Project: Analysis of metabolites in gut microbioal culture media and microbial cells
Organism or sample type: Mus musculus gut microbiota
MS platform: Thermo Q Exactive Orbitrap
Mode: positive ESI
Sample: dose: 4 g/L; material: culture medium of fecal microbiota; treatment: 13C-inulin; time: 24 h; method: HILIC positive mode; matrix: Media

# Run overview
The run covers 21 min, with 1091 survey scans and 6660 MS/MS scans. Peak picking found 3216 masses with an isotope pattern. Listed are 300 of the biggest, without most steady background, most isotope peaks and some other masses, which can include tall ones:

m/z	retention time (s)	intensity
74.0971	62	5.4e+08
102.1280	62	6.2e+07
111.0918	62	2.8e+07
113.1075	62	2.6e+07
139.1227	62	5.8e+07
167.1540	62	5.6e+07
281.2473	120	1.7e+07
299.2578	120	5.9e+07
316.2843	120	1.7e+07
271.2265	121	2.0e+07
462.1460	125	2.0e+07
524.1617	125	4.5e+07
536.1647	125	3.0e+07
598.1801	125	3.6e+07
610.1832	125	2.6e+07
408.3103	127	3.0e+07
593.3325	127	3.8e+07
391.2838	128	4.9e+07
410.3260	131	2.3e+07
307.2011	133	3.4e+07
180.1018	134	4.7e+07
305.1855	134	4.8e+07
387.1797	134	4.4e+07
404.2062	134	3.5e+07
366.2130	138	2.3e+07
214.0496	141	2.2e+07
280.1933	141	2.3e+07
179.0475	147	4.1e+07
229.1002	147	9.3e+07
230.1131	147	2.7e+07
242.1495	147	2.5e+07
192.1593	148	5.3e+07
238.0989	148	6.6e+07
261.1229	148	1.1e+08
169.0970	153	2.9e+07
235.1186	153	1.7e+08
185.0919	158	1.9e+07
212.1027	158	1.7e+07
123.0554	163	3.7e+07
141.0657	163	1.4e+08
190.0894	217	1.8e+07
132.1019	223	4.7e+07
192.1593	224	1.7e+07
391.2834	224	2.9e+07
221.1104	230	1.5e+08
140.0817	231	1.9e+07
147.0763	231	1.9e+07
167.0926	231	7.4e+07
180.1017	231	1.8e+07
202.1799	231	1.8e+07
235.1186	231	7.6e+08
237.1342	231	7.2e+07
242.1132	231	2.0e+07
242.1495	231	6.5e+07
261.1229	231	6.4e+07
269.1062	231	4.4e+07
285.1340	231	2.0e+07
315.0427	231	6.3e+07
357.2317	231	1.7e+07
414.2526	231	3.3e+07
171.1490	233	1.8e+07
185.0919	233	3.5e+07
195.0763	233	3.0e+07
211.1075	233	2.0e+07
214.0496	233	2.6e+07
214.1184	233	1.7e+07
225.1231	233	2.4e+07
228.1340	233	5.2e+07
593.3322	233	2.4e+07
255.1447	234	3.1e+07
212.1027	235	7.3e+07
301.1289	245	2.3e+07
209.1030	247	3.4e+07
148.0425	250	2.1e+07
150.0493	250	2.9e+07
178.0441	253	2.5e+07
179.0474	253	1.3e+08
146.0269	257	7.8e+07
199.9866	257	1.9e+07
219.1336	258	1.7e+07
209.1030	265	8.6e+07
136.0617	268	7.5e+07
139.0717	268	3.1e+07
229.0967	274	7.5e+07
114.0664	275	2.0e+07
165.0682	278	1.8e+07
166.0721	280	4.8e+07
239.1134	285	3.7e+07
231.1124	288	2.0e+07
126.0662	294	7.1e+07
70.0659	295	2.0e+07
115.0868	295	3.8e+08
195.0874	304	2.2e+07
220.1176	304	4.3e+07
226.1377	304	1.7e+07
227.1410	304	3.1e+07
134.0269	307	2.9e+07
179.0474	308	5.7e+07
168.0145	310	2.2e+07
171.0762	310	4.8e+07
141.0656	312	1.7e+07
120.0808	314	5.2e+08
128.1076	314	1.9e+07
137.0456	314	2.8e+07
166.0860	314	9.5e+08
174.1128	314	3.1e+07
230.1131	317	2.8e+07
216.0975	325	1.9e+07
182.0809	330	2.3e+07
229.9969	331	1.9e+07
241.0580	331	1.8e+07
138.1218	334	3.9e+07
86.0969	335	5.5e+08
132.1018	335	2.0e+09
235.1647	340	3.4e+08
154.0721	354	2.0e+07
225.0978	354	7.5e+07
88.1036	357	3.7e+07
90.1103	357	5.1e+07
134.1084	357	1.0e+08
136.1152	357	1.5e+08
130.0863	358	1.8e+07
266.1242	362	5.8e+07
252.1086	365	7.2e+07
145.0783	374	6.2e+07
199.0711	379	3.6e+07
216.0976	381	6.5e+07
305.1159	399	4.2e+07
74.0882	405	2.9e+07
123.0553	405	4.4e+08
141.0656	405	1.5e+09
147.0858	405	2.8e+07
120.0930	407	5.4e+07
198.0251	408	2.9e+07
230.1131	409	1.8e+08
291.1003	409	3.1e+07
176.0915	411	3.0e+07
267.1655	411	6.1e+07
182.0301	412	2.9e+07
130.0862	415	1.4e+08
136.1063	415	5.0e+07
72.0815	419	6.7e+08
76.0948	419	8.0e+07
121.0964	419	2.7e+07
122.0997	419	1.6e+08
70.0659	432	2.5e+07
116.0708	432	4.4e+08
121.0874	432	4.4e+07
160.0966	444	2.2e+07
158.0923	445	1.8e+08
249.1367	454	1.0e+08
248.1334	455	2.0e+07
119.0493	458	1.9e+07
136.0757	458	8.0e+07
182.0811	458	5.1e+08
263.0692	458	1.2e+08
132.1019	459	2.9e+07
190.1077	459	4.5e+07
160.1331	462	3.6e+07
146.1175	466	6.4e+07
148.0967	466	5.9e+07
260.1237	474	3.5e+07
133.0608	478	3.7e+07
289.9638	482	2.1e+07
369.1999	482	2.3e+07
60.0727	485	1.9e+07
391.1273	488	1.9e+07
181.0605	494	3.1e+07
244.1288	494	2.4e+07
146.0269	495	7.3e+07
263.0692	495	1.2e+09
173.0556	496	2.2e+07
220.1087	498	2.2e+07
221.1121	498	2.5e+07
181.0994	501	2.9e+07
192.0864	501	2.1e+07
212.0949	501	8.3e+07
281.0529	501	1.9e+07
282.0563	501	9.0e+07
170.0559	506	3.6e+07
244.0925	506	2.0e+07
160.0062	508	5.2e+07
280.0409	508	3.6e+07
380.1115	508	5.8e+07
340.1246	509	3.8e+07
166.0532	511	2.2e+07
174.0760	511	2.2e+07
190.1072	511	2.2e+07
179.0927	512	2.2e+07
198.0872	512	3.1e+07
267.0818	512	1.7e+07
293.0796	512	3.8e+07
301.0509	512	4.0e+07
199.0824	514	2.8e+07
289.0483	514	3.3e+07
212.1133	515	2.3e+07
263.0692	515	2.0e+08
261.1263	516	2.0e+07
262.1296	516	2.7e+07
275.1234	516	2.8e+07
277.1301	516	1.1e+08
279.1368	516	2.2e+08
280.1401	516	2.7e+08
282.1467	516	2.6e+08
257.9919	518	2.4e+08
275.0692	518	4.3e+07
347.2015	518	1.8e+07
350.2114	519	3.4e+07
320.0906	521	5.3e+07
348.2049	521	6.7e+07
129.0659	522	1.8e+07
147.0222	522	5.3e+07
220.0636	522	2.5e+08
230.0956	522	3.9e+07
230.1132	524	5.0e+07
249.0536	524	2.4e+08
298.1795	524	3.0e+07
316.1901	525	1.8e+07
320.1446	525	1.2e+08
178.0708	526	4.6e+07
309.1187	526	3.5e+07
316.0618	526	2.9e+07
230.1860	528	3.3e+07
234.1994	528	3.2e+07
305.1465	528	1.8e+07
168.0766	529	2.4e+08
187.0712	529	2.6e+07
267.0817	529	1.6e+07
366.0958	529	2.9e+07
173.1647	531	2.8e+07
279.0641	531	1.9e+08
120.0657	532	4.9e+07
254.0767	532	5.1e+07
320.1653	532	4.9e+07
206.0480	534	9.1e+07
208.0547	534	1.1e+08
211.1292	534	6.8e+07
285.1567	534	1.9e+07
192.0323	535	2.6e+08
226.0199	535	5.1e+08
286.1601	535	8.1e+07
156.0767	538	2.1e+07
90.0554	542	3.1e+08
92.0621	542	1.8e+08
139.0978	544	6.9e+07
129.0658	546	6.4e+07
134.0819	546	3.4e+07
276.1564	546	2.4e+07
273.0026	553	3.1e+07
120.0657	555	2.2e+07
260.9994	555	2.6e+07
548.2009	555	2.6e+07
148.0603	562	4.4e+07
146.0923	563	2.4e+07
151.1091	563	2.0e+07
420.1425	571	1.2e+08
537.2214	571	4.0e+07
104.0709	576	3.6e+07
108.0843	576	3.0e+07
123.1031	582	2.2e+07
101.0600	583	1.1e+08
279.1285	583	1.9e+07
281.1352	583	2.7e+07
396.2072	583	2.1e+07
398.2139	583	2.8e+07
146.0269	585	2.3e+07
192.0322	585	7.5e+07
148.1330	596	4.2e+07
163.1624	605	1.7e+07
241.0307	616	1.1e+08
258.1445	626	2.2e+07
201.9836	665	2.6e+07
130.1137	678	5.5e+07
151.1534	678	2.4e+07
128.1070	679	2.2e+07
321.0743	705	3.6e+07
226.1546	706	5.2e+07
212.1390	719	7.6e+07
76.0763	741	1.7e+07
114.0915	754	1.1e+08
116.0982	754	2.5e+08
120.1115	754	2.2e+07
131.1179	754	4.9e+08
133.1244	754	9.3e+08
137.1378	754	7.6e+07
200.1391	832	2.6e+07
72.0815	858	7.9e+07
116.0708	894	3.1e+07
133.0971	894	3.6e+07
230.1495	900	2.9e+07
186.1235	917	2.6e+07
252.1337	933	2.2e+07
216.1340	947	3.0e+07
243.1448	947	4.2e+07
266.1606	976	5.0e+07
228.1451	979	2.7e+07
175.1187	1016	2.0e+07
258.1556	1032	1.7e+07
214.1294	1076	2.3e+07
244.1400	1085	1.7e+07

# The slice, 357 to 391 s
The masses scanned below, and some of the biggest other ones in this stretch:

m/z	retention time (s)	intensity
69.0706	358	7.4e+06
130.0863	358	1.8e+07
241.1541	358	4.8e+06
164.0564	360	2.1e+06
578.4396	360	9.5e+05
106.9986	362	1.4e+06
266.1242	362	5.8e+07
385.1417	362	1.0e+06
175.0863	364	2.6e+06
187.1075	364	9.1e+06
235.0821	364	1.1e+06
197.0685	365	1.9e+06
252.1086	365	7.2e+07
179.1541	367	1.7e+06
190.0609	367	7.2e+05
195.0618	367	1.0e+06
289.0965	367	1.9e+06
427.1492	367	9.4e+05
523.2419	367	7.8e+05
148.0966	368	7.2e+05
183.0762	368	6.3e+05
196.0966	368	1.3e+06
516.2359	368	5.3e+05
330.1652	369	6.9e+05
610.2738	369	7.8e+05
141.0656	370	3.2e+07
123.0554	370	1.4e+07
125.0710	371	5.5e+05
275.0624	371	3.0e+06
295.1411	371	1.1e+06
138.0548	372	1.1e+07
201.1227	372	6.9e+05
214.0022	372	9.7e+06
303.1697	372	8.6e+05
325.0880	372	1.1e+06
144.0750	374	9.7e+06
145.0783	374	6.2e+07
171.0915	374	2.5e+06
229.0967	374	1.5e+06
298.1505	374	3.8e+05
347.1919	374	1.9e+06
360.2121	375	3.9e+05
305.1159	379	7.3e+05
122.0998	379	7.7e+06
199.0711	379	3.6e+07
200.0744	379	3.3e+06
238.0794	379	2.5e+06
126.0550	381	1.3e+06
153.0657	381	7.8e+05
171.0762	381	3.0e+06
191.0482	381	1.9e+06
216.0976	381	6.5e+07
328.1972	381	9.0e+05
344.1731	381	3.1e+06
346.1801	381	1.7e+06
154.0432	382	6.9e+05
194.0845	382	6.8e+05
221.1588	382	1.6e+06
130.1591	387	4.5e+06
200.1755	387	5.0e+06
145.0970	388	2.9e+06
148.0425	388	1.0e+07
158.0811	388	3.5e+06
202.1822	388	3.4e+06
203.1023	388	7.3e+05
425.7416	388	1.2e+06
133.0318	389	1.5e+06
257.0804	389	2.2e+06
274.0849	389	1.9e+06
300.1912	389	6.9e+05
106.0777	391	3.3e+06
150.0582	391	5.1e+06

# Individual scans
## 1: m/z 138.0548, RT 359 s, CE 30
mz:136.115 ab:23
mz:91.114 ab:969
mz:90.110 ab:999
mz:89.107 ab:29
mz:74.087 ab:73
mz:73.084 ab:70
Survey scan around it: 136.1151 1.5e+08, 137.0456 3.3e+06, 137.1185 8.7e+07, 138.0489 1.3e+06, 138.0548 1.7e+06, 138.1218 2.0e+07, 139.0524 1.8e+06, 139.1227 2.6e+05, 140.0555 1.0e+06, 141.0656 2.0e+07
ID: Best ion formula, uncertain: C7H8NO2+. Some main peaks are unassigned, so the spectrum may be mixed. The spectrum may be mixed.

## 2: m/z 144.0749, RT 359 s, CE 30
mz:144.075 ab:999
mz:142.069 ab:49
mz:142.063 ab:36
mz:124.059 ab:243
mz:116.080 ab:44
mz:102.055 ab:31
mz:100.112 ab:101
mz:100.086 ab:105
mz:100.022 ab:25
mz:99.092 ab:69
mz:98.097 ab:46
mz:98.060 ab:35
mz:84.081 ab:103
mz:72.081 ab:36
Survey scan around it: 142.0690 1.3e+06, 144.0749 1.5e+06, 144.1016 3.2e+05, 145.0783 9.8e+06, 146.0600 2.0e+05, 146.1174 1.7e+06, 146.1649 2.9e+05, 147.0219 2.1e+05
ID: Losses from the precursor: CO to 116.080, CO2 to 100.086. No formula scored well. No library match.

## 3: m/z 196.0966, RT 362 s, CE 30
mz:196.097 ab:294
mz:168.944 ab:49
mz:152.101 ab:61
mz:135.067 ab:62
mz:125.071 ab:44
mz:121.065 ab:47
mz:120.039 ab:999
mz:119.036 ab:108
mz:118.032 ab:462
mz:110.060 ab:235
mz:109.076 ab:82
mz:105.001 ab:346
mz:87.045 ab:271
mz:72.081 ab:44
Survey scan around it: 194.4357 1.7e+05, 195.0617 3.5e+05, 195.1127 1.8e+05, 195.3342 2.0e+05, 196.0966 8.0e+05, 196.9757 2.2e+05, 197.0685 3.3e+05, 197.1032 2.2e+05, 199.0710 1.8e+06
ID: Best ion formula, uncertain: C10H14NO3+. Some main peaks are unassigned, so the spectrum may be mixed.

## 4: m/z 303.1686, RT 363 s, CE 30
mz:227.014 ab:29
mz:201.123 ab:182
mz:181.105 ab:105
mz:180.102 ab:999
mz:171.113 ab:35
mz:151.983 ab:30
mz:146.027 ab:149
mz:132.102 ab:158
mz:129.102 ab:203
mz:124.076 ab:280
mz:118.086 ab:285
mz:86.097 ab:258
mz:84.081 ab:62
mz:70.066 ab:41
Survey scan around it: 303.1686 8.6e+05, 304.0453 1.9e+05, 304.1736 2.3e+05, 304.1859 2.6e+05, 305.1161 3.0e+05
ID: Small ions: 132.102 C6H14NO2+, 129.102 C6H13N2O+, 124.076 C7H10NO+, 118.086 C5H12NO2+, 86.097 C5H12N+, 84.081 C5H10N+. Often a marker: 86.097 (leucine or isoleucine immonium); isomers are possible. No formula scored well. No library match.

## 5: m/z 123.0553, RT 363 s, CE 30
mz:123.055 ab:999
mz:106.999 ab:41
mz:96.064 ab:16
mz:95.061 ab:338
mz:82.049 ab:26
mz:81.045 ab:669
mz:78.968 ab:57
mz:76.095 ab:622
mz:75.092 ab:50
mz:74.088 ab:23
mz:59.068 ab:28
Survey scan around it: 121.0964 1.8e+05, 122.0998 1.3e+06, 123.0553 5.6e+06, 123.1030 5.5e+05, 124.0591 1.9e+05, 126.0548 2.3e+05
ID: [M+H]+ of C6H6N2O; best candidate, uncertain: 2-Acetylpyrazine, CC(=O)c1cnccn1.
Peak assignments:
  123.055 C6H7N2O+ (precursor)
  95.061 C5H7N2+ (loss of CO)
  81.045 C4H5N2+ (loss of C2H2O)
Ranked candidates:
  2-Acetylpyrazine, CC(=O)c1cnccn1 as [M+H]+ 0.52
  imidazole propionate, O=C(O)CCc1c[nH]cn1 as [M+H-H2O]+ 0.05
  other 0.43

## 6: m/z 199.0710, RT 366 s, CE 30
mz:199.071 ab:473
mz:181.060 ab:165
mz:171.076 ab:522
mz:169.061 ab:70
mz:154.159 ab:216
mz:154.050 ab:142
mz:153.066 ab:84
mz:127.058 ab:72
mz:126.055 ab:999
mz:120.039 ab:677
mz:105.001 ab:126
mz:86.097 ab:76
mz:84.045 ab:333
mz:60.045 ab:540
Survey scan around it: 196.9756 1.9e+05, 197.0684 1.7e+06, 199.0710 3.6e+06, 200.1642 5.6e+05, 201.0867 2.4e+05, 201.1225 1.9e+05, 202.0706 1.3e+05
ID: The ion is C8H11N2O4+.
Peak assignments:
  199.071 C8H11N2O4+ (precursor)
  181.060 C8H9N2O3+ (loss of H2O)
  171.076 C7H11N2O3+ (loss of CO)
  169.061 C7H9N2O3+ (loss of CH2O)
  154.050 C7H8NO3+ (loss of CH3NO)
  153.066 C7H9N2O2+ (loss of CH2O2)
  126.055 C6H8NO2+ (loss of C2H3NO2)
  84.045 C4H6NO+
  60.045 C2H6NO+

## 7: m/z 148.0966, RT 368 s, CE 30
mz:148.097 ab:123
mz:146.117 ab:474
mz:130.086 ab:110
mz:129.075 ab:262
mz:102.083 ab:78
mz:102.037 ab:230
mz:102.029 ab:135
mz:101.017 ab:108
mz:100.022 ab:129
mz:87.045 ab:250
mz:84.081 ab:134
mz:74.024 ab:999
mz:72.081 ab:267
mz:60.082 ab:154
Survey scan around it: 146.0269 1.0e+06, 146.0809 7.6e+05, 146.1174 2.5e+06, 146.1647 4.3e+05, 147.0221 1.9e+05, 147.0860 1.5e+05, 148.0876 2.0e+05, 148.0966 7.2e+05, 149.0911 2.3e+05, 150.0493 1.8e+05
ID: The ion is C6H14NO3+.
Peak assignments:
  148.097 C6H14NO3+ (precursor)
  130.086 C6H12NO2+ (loss of H2O)
  87.045 C4H7O2+ (loss of C2H7NO)
  84.081 C5H10N+ (loss of CH2O2 + H2O)
  74.024 C2H4NO2+ (loss of C4H10O)
  72.081 C4H10N+ (loss of C2H4O3)
  60.082 C3H10N+ (loss of C3H4O3)

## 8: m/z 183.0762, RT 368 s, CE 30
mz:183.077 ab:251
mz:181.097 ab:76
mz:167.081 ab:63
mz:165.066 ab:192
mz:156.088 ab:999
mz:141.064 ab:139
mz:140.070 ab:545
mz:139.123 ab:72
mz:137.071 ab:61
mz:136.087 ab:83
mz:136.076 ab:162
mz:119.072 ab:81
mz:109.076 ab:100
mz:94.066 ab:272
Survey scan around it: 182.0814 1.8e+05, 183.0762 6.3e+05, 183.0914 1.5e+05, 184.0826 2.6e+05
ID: The ion is C8H11N2O3+.

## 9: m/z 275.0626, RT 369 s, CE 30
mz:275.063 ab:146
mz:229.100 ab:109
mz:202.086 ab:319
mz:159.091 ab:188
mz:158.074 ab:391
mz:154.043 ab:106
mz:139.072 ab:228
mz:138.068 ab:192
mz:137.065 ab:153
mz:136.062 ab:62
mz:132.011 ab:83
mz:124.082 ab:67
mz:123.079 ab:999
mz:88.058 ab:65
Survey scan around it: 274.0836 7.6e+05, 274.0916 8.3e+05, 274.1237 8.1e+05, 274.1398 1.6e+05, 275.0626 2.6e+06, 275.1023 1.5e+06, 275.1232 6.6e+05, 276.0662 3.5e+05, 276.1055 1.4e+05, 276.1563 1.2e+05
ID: Best ion formula, uncertain: C9H15N4O2S2+.
Peak assignments:
  275.063 C9H15N4O2S2+ (precursor)
  158.074 C6H12N3S+
  154.043 C6H8N3S+
  132.011 C4H6NO2S+
  123.079 C6H9N3+•
Ranked candidates for C9H14N4O2S2 [M+H]+:
  Cc1ncc(CSSCC(N)C(=O)O)c(N)n1 (in silico) 0.12
  other 0.88

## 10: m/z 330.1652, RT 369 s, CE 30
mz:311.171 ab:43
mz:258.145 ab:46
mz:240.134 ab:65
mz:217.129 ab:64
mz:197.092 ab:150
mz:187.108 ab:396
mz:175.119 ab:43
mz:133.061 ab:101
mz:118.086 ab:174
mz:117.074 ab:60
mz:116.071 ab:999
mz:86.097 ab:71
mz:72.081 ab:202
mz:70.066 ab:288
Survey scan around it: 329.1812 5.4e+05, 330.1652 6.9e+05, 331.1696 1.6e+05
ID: [M+H]+ of C14H23N3O6; a weak lead is Asp-Val-Pro, CC(C)C(NC(=O)C(N)CC(=O)O)C(=O)N1CCCC1C(=O)O or something close to it.
Peak assignments:
  258.145 C11H20N3O4+ (loss of C3H4O2)
  240.134 C11H18N3O3+ (loss of C3H6O3)
  197.092 C9H13N2O3+
  187.108 C8H15N2O3+
  133.061 C4H9N2O3+
  118.086 C5H12NO2+
  116.071 C5H10NO2+
  86.097 C5H12N+
  72.081 C4H10N+
  70.066 C4H8N+
Ranked candidates for C14H23N3O6 [M+H]+:
  Asp-Val-Pro, CC(C)C(NC(=O)C(N)CC(=O)O)C(=O)N1CCCC1C(=O)O 0.36
  other 0.64

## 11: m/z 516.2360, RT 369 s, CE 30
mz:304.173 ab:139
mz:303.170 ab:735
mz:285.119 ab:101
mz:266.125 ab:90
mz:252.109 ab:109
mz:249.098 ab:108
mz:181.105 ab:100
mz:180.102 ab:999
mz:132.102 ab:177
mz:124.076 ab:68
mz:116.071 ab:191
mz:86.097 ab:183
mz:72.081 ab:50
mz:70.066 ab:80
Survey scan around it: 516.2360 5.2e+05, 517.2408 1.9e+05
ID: Small ions: 132.102 C6H14NO2+, 124.076 C7H10NO+, 116.071 C5H10NO2+, 86.097 C5H12N+, 70.066 C4H8N+. Often a marker: 86.097 (leucine or isoleucine immonium); isomers are possible. No formula scored well. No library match.

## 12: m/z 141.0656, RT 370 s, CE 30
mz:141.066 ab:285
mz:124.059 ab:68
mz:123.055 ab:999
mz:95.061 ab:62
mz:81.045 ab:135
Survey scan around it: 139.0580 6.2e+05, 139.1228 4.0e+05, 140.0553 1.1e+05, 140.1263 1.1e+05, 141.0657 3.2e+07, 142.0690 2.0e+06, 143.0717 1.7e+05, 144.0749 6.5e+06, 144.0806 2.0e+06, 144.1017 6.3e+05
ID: Ion C6H9N2O2+, likely [M+H]+ of C6H8N2O2; structure open.
Peak assignments:
  141.066 C6H9N2O2+ (precursor)
  123.055 C6H7N2O+ (loss of H2O)
  95.061 C5H7N2+ (loss of CH2O2)
  81.045 C4H5N2+ (loss of C2H4O2)
Ranked candidates for C6H8N2O2 [M+H]+:
  imidazole propionate, O=C(O)CCc1c[nH]cn1 0.26
  2-(1,2-dihydropyrazin-2-yl)acetic acid, O=C(O)CC1C=NC=CN1 0.05
  other 0.69

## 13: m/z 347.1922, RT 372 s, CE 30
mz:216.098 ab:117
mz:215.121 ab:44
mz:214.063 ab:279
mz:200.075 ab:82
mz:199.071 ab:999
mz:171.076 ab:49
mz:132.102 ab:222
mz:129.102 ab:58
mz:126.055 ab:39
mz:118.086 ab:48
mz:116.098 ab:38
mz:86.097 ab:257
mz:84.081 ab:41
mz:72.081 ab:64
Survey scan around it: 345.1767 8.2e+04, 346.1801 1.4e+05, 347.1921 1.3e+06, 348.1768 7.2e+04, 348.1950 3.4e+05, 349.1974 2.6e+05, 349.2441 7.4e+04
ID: Best ion formula, uncertain: C14H27N4O6+.
Peak assignments:
  216.098 C8H14N3O4+
  199.071 C8H11N2O4+
  171.076 C7H11N2O3+
  132.102 C6H14NO2+
  129.102 C6H13N2O+
  118.086 C5H12NO2+
  86.097 C5H12N+
  84.081 C5H10N+
  72.081 C4H10N+

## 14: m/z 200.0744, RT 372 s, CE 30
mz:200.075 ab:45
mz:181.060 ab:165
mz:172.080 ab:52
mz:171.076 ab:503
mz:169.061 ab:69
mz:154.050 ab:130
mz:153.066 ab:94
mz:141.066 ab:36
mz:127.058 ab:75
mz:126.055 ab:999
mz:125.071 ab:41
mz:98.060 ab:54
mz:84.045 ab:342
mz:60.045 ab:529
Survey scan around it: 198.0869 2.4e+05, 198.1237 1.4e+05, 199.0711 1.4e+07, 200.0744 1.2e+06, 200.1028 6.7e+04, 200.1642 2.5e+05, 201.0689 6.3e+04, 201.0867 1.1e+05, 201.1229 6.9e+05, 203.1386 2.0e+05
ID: The ion is C8H11N2O4+. Likely class: Carboxylic acids and derivatives. What was isolated is the M+1 isotope of that ion.

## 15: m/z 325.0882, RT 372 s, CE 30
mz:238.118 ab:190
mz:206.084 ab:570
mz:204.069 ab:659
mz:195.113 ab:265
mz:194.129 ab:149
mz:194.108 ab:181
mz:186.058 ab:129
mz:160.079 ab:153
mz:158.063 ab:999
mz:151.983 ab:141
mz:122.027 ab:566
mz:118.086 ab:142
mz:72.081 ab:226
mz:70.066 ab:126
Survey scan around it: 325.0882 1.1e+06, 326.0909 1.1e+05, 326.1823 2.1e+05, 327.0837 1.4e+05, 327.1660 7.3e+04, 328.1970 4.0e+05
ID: Ion C11H21N2O5S2+, likely [M+H]+ of C11H20N2O5S2; structure open. Likely class: Carboxylic acids and derivatives. A better scan would help confirm this.
Peak assignments:
  206.084 C8H16NO3S+
  204.069 C8H14NO3S+
  195.113 C10H15N2O2+
  186.058 C8H12NO2S+
  160.079 C7H14NOS+
  158.063 C7H12NOS+
  151.983 C3H6NO2S2+
  122.027 C3H8NO2S+
  118.086 C5H12NO2+
  72.081 C4H10N+
  70.066 C4H8N+
Ranked candidates for C11H20N2O5S2 [M+H]+:
  CCCCC(=O)NC(CSSCC(N)C(=O)O)C(=O)O (in silico) 0.20
  other 0.80

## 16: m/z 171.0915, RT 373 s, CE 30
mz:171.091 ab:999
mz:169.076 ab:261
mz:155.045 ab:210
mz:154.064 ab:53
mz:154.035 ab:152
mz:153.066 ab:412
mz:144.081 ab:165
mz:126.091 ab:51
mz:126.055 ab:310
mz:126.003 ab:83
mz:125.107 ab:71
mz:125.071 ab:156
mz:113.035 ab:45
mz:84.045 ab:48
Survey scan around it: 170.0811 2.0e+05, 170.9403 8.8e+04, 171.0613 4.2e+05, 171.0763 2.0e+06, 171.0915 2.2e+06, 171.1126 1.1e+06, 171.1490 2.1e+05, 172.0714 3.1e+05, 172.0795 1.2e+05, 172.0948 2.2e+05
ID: Best ion formula, uncertain: C11H11N2+. This spectrum alone may not be enough to confirm it. The spectrum may be mixed.

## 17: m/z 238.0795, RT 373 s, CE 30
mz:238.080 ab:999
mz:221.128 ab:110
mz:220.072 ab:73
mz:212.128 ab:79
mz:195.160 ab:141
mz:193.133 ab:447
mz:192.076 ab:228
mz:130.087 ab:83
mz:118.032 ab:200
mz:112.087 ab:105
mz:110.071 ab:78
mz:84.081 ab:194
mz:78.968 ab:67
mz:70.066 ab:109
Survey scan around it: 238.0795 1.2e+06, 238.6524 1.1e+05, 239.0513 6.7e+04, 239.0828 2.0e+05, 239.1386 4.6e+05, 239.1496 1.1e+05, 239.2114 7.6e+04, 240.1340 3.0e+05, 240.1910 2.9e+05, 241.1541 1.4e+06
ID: The ion is C8H13N3NaO4+. This ion alone may not settle the call.

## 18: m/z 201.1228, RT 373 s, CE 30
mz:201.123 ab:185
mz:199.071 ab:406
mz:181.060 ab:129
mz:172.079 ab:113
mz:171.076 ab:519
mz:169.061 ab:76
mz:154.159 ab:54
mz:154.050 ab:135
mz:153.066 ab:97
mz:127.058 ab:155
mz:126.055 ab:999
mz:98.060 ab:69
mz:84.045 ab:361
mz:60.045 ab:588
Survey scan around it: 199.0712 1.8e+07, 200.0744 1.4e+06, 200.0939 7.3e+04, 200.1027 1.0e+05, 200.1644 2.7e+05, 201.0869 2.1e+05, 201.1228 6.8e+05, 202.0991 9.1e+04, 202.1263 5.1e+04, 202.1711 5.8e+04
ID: Best ion formula, uncertain: C9H17N2O3+.
Peak assignments:
  201.123 C9H17N2O3+ (precursor)
  171.076 C7H11N2O3+ (loss of C2H6)
  153.066 C7H9N2O2+
  126.055 C6H8NO2+ (loss of C3H9NO)
  98.060 C5H8NO+
  84.045 C4H6NO+
  60.045 C2H6NO+

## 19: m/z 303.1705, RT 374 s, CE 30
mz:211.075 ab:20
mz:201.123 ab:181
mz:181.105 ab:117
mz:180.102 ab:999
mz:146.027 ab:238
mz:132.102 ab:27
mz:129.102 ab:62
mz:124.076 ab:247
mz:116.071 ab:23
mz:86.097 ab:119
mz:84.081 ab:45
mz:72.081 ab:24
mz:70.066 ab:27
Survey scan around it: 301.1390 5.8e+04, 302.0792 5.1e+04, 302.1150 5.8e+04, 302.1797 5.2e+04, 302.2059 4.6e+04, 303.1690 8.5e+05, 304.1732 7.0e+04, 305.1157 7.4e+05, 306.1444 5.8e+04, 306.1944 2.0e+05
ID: Best ion formula, uncertain: C17H23N2O3+.
Peak assignments:
  201.123 C9H17N2O3+
  180.102 C10H14NO2+
  129.102 C6H13N2O+
  124.076 C7H10NO+
  86.097 C5H12N+
  84.081 C5H10N+

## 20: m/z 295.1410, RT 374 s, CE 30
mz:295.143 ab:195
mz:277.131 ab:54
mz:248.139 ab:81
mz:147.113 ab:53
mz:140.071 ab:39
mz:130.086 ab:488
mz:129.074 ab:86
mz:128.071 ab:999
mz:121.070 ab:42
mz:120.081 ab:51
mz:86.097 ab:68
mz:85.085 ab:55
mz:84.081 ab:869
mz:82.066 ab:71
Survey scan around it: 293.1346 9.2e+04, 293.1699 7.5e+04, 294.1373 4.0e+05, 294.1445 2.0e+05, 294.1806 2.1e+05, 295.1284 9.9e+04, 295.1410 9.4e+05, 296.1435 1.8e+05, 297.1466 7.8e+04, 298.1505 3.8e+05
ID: Small ions: 147.113 C6H15N2O2+, 130.086 C6H12NO2+, 128.071 C6H10NO2+, 120.081 C8H10N+, 86.097 C5H12N+, 84.081 C5H10N+, 82.066 C5H8N+. Often a marker: 84.081 (lysine or pipecolate immonium); isomers are possible. No formula scored well. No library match.

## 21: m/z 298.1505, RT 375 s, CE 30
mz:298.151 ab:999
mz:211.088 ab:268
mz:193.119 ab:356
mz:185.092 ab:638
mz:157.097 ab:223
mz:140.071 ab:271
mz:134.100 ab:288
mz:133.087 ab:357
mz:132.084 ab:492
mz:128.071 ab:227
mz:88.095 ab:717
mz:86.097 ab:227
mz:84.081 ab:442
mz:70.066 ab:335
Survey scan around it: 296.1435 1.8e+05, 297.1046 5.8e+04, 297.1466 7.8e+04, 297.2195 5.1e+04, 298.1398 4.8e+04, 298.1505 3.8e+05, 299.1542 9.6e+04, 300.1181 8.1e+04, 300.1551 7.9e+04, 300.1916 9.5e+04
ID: Small ions: 157.097 C7H13N2O2+, 86.097 C5H12N+, 84.081 C5H10N+, 70.066 C4H8N+. Often a marker: 86.097 (leucine or isoleucine immonium), 84.081 (lysine or pipecolate immonium), 70.066 (proline immonium); isomers are possible. No formula scored well. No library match.

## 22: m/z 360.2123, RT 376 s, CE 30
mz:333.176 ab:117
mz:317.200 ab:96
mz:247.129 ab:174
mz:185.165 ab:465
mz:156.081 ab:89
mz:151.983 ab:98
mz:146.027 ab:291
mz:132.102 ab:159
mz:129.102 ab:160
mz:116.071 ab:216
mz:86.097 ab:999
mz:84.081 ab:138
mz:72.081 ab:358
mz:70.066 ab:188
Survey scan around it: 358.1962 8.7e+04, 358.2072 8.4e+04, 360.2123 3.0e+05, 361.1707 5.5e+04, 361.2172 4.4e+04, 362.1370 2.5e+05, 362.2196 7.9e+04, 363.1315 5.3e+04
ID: Best ion formula, uncertain: C16H30N3O6+.
Peak assignments:
  247.129 C10H19N2O5+
  185.165 C10H21N2O+
  156.081 C11H10N+
  132.102 C6H14NO2+
  129.102 C6H13N2O+
  116.071 C5H10NO2+
  86.097 C5H12N+
  84.081 C5H10N+
  72.081 C4H10N+
  70.066 C4H8N+
Ranked candidates for C16H29N3O6 [M+H]+:
  Leu-Val-Glu, CC(C)CC(N)C(=O)NC(C(=O)NC(CCC(=O)O)C(=O)O)C(C)C 0.15
  Ile-Val-Glu, CCC(C)C(N)C(=O)NC(C(=O)NC(CCC(=O)O)C(=O)O)C(C)C 0.06
  Val-Leu-Glu, CC(C)CC(NC(=O)C(N)C(C)C)C(=O)NC(CCC(=O)O)C(=O)O 0.04
  Val-Ile-Glu, CCC(C)C(NC(=O)C(N)C(C)C)C(=O)NC(CCC(=O)O)C(=O)O 0.03
  other 0.72

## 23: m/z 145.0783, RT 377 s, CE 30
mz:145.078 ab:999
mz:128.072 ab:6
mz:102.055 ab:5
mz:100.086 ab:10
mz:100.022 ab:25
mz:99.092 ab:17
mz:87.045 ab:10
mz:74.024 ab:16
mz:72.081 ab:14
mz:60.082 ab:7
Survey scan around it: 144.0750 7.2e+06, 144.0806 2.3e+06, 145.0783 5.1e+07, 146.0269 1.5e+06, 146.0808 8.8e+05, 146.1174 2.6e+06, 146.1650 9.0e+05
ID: Losses from the precursor: C2H7N to 100.022. Small ions: 99.092 C5H11N2+, 72.081 C4H10N+. No formula scored well. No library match.

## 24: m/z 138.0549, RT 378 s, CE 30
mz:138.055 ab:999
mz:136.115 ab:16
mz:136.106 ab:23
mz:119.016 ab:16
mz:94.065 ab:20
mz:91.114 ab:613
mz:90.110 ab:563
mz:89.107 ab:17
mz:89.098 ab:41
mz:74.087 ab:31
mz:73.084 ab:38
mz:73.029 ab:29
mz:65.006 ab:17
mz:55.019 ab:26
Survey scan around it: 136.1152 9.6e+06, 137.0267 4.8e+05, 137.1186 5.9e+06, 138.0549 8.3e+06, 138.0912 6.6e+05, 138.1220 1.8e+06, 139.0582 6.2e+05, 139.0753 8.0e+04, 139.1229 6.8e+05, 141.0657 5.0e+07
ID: Best ion formula, uncertain: C7H8NO2+. Some main peaks are unassigned, so the spectrum may be mixed.

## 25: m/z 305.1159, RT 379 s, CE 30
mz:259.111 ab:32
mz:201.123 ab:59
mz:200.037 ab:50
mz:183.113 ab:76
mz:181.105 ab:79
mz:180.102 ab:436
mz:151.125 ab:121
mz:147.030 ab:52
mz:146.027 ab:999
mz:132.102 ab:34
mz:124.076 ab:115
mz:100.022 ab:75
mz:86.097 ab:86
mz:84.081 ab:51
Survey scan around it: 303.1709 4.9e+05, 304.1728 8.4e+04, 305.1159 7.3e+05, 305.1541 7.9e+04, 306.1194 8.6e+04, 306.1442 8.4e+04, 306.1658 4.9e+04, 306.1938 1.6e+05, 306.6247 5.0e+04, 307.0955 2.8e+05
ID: Ion C12H21N2O5S+, likely [M+H]+ of C12H20N2O5S; structure open.
Peak assignments:
  201.123 C9H17N2O3+
  200.037 C8H10NO3S+
  183.113 C9H15N2O2+
  180.102 C10H14NO2+
  146.027 C5H8NO2S+
  124.076 C7H10NO+
  100.022 C4H6NS+
  86.097 C5H12N+
  84.081 C5H10N+

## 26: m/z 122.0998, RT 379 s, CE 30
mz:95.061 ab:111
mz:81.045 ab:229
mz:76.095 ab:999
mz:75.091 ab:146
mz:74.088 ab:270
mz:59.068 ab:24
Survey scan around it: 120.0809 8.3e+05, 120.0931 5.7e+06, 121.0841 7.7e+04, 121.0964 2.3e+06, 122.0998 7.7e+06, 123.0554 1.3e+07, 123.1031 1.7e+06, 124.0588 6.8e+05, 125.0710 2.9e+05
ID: Losses from the precursor: CH2O2 to 76.095. No formula scored well. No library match.

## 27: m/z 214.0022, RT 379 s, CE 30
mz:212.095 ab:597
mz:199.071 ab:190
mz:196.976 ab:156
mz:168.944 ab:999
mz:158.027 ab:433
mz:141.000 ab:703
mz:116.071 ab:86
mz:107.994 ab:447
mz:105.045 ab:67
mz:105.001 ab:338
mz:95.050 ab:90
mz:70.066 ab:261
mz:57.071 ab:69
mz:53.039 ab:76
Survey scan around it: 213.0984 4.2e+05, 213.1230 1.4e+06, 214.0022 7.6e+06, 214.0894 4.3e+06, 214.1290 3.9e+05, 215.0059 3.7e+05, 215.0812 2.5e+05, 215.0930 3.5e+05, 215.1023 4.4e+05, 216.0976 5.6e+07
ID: Ion C5H12NO2S3+, likely [M+H]+ of C5H11NO2S3; structure open.
Peak assignments:
  196.976 C5H9O2S3+ (loss of NH3)
  168.944 C3H5O2S3+ (loss of C2H7N)
  116.071 C5H10NO2+ (loss of H2S3)
  107.994 C2H6NS2+
  105.001 C3H5O2S+
  70.066 C4H8N+
  57.071 C4H9+
  53.039 C4H5+
Ranked candidates for C5H11NO2S3 [M+H]+:
  NCCSSSCCC(=O)O (in silico) 0.19
  other 0.81

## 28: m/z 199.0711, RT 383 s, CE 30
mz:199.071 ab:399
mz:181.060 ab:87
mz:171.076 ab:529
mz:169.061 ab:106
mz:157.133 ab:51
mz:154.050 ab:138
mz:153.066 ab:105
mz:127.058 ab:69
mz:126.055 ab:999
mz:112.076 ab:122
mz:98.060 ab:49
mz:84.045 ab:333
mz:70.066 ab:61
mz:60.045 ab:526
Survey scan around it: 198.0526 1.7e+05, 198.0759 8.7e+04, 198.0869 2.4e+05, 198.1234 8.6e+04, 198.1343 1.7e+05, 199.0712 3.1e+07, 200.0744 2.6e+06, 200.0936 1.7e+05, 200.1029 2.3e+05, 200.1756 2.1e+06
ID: The ion is C8H11N2O4+.
Peak assignments:
  199.071 C8H11N2O4+ (precursor)
  181.060 C8H9N2O3+ (loss of H2O)
  171.076 C7H11N2O3+ (loss of CO)
  169.061 C7H9N2O3+ (loss of CH2O)
  154.050 C7H8NO3+ (loss of CH3NO)
  153.066 C7H9N2O2+ (loss of CH2O2)
  126.055 C6H8NO2+ (loss of C2H3NO2)
  112.076 C6H10NO+ (loss of C2HNO3)
  98.060 C5H8NO+
  84.045 C4H6NO+
  70.066 C4H8N+
  60.045 C2H6NO+
Ranked candidates for C8H10N2O4 [M+H]+:
  O=C1CC2C(=O)NC(CO)C(=O)N2C1 (in silico) 0.08
  O=C1NC(CO)C(=O)N2C(=O)CCC12 (in silico) 0.04
  other 0.88

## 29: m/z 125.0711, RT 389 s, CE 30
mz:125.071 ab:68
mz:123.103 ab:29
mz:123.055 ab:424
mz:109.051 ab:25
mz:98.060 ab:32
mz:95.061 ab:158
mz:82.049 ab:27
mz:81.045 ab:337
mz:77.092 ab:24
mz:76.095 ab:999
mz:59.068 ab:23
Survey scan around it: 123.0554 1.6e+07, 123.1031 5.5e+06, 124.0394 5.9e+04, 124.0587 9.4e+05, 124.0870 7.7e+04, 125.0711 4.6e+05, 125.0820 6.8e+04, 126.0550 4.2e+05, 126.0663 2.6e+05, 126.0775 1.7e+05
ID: Best ion formula, uncertain: C6H9N2O+. May be an in-source fragment. Some main peaks are unassigned, so the spectrum may be mixed.

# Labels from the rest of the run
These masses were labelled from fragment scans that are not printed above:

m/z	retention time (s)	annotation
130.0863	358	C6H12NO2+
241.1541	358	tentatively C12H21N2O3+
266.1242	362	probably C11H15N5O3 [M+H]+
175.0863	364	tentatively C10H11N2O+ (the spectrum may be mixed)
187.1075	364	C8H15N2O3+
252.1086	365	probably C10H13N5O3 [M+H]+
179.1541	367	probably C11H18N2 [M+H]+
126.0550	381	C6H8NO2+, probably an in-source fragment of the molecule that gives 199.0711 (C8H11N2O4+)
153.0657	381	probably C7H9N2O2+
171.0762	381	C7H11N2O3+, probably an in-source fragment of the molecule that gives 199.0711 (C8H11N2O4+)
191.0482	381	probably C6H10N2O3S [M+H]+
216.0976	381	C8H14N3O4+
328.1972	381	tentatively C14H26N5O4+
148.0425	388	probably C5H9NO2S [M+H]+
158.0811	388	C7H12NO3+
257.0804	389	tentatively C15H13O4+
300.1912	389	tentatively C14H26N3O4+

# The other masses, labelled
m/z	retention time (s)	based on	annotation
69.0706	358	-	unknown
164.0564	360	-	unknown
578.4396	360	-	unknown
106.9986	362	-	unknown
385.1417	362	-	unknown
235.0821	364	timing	probably [M+H-NH3]+ of the molecule that gives 252.1086 (C10H13N5O3)
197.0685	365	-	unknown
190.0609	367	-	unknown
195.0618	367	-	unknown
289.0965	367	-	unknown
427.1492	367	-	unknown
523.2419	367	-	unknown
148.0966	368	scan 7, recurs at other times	C6H14NO3+ (perhaps background, or a peak's tail)
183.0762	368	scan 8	probably C8H11N2O3+
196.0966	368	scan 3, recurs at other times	tentatively C10H14NO3+ (the spectrum may be mixed) (perhaps background, or a peak's tail)
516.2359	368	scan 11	unknown
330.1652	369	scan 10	tentatively Asp-Val-Pro or an isomer, C14H23N3O6 [M+H]+
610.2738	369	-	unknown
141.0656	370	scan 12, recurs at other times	probably C6H8N2O2 [M+H]+ (perhaps background, or a peak's tail)
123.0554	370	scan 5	tentatively 2-Acetylpyrazine, C6H6N2O [M+H]+
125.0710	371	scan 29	tentatively C6H9N2O+ (the spectrum may be mixed)
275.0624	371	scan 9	tentatively C9H15N4O2S2+
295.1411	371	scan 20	unknown
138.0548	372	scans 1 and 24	tentatively C7H8NO2+ (the spectrum may be mixed)
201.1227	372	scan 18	tentatively C9H17N2O3+
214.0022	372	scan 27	probably C5H11NO2S3 [M+H]+
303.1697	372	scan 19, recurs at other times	tentatively C17H23N2O3+ (perhaps background, or a peak's tail)
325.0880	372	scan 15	probably C11H20N2O5S2 [M+H]+
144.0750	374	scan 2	unknown
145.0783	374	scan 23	unknown
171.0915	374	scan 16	tentatively C11H11N2+ (the spectrum may be mixed)
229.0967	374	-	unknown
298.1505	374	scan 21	unknown
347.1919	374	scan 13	tentatively C14H27N4O6+
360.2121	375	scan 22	tentatively C16H30N3O6+
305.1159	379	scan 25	probably C12H20N2O5S [M+H]+
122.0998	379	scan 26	unknown
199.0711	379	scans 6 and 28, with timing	probably [M+H-NH3]+ of the molecule that gives 216.0976 (C8H13N3O4)
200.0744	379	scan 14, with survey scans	probably an isotope peak of 199.0711
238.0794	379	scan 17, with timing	probably [M+Na]+ of the molecule that gives 216.0976 (C8H13N3O4)
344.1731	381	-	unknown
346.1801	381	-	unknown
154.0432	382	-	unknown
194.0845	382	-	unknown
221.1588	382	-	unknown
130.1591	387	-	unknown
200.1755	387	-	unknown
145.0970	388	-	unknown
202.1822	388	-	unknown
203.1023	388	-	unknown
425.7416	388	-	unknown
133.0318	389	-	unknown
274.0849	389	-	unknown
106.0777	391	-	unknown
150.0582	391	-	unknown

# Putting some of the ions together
- At 365 s, 2 masses probably come from one molecule, C10H13N5O3: 252.1086 [M+H]+ and 235.0821 [M+H-NH3]+.
- At 381 s, 3 masses probably come from one molecule, C8H13N3O4: 216.0976 [M+H]+, 238.0794 [M+Na]+ and 199.0711 [M+H-NH3]+.